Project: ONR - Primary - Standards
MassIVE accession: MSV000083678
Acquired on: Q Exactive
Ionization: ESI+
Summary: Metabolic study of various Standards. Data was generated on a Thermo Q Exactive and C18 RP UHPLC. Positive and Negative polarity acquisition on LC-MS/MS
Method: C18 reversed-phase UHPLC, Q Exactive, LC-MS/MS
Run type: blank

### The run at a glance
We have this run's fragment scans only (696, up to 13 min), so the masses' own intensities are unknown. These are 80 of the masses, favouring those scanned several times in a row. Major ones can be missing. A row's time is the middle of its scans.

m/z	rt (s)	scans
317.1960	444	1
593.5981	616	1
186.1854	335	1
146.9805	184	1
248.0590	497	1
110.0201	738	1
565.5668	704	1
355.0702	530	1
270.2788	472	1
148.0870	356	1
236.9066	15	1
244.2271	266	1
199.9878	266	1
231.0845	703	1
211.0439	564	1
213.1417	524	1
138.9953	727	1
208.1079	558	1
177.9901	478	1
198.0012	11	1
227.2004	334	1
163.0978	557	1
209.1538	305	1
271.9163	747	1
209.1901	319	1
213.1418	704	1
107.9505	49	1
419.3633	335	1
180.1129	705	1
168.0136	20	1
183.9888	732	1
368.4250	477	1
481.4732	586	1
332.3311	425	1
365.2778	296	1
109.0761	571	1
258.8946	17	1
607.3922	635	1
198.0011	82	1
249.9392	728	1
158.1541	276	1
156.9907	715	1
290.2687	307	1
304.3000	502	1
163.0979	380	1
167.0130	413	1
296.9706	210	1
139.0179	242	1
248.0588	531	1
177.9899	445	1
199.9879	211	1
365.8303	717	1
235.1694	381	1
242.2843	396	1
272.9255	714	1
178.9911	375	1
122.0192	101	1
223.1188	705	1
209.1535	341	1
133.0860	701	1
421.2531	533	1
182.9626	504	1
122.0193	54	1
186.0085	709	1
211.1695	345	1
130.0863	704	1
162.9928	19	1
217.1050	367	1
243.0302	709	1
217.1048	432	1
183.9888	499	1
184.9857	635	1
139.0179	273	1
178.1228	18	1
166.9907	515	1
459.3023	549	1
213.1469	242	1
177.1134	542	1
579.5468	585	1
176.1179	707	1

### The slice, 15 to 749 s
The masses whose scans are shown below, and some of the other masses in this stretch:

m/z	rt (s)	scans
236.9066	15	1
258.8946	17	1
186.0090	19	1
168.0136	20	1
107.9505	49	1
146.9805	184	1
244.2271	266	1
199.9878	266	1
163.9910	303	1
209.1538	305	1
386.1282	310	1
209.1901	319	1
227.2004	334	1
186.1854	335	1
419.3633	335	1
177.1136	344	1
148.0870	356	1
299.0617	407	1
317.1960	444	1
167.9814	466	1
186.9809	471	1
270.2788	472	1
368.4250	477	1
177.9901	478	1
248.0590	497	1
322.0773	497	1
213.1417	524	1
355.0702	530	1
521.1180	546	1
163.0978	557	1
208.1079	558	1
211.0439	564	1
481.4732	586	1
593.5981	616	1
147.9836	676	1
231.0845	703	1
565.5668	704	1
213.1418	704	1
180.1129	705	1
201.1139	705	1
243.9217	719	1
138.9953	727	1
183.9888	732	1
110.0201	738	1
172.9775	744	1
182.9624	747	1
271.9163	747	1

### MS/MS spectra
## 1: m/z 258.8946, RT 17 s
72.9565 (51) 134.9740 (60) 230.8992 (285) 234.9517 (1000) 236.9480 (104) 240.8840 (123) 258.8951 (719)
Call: Losses from the precursor: H2O to 240.8840, CO to 230.8992. No confident formula. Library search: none.

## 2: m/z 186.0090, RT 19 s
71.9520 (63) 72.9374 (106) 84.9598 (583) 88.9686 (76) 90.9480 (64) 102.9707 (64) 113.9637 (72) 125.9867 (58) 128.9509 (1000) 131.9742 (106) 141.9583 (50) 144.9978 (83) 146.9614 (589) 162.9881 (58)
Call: Likely inorganic or metal-containing ion. Confidence 0.80.

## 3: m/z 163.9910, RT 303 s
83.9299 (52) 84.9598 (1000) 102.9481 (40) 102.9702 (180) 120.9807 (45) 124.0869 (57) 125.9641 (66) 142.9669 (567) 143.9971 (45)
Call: Likely inorganic or metal-containing ion. Confidence 0.80.

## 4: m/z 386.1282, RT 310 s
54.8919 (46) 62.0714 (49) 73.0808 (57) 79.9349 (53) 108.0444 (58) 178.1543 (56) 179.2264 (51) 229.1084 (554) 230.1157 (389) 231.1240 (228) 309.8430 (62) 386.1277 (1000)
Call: Ion C18H20N5O3S+, likely [M+H]+ of C18H19N5O3S; structure open. Confidence 0.81.
Peak formulas, by exact mass:
108.0444 C6H6NO+
229.1084 C12H13N4O+ loss of C6H7NO2S
230.1157 C12H14N4O+•
231.1240 C12H15N4O+ loss of C6H5NO2S
386.1277 precursor
Structure candidates for C18H19N5O3S [M+H]+, most likely first:
Nc1ccc(S(=O)(=O)Nc2nc3ccccc3nc2N2CCOCC2)cc1, p=30%
not listed, p=70%

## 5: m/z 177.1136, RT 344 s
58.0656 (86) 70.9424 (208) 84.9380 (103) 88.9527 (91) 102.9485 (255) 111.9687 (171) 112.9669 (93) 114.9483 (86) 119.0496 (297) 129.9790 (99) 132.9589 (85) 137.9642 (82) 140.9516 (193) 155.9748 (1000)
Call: Ion formula probably C9H13N4+. This spectrum alone may not be enough to confirm it. Much of the strong signal is not assigned to this ion.

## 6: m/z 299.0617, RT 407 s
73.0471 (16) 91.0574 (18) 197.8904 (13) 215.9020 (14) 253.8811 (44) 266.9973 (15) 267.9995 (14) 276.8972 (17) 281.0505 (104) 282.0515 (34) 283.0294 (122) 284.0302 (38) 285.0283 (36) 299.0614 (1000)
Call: Likely metal adduct ion. Confidence 0.75.

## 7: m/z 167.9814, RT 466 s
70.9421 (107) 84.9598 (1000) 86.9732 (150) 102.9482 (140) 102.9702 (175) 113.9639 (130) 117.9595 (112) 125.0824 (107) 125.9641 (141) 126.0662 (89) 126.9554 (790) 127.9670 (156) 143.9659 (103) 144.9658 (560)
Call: Likely inorganic or metal-containing ion. Confidence 0.80.

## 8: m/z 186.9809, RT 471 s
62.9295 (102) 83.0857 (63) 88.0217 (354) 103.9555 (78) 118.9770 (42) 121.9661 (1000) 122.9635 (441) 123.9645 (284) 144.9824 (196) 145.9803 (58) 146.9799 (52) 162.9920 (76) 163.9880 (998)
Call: Likely inorganic or metal-containing ion. Confidence 0.80.

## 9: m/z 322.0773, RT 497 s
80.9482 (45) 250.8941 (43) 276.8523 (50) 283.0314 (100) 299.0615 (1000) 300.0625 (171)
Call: Likely siloxane background ion. Confidence 0.95.

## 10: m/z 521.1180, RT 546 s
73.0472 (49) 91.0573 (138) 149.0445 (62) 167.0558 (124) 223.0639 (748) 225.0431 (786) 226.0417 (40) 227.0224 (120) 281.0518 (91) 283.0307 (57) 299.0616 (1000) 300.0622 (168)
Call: Likely siloxane background ion. Confidence 0.95.

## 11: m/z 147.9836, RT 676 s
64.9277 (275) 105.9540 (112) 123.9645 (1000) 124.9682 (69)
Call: Likely inorganic or metal-containing ion. Confidence 0.80.

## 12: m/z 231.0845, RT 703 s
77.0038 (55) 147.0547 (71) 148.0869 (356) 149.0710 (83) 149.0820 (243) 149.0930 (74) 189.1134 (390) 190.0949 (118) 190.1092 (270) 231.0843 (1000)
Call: Ion formula probably C9H12N4NaO2+. This ion alone may not settle the call.

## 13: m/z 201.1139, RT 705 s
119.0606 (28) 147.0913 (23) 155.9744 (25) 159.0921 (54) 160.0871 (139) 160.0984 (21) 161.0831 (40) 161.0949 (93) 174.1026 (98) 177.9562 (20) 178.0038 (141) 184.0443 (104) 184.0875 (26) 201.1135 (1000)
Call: Ion formula probably C11H13N4+. This spectrum alone may not be enough to confirm it. Confidence 0.75.
Peak formulas, by exact mass:
119.0606 C7H7N2+ loss of C4H6N2
147.0913 C9H11N2+ loss of C2H2N2
159.0921 C10H11N2+ loss of CH2N2
160.0871 C9H10N3+ loss of C2H3N
161.0831 C8H9N4+ loss of C3H4
161.0949 C9H11N3+•
174.1026 C10H12N3+ loss of HCN
184.0875 C11H10N3+ loss of NH3
201.1135 precursor

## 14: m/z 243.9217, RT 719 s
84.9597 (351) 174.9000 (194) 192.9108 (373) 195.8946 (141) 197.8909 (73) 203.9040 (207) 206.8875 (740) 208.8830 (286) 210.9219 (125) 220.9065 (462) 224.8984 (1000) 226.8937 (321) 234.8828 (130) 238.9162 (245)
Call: Likely inorganic or metal-containing ion. Confidence 0.80.

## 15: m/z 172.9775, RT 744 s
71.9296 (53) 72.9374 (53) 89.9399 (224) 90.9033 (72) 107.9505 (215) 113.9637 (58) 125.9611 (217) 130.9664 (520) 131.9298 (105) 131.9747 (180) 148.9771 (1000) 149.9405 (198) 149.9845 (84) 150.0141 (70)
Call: Likely inorganic or metal-containing ion. Confidence 0.80.

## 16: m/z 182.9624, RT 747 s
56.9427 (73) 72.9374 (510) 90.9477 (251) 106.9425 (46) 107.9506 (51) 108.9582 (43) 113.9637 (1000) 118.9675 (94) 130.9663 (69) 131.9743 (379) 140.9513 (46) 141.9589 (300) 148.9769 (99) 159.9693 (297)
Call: Likely inorganic or metal-containing ion. Confidence 0.80.

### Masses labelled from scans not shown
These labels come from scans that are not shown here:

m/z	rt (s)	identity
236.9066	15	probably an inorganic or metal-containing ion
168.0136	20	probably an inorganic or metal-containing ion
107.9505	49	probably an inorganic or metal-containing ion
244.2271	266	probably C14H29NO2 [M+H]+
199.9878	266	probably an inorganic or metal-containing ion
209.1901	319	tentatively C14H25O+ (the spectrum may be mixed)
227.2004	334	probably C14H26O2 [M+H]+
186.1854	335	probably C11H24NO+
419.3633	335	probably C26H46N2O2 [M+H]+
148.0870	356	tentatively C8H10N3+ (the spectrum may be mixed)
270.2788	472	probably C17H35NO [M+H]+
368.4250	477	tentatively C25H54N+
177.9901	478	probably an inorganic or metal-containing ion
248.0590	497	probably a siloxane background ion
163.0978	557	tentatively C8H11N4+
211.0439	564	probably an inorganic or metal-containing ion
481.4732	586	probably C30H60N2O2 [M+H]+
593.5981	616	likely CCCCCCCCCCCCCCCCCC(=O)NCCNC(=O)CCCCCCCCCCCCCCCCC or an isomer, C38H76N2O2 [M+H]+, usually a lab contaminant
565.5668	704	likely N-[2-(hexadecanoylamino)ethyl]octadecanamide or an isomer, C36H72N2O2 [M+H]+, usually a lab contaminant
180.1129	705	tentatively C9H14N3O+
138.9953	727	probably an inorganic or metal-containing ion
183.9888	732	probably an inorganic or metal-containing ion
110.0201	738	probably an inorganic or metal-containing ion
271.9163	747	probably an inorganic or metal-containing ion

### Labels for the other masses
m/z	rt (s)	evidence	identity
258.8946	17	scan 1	unknown
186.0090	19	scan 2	probably an inorganic or metal-containing ion
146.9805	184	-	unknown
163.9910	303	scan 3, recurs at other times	probably an inorganic or metal-containing ion (perhaps background, or a peak's tail)
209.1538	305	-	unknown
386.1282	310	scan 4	probably C18H19N5O3S [M+H]+
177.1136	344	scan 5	tentatively C9H13N4+ (the spectrum may be mixed)
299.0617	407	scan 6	probably a metal adduct ion
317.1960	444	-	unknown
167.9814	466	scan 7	probably an inorganic or metal-containing ion
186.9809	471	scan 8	probably an inorganic or metal-containing ion
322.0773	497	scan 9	probably a siloxane background ion
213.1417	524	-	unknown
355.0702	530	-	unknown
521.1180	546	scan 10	probably a siloxane background ion
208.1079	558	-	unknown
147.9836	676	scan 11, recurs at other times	probably an inorganic or metal-containing ion (perhaps background, or a peak's tail)
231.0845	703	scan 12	tentatively C9H12N4NaO2+
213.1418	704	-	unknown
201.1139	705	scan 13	tentatively C11H13N4+
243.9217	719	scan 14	probably an inorganic or metal-containing ion
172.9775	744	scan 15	probably an inorganic or metal-containing ion
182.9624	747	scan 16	probably an inorganic or metal-containing ion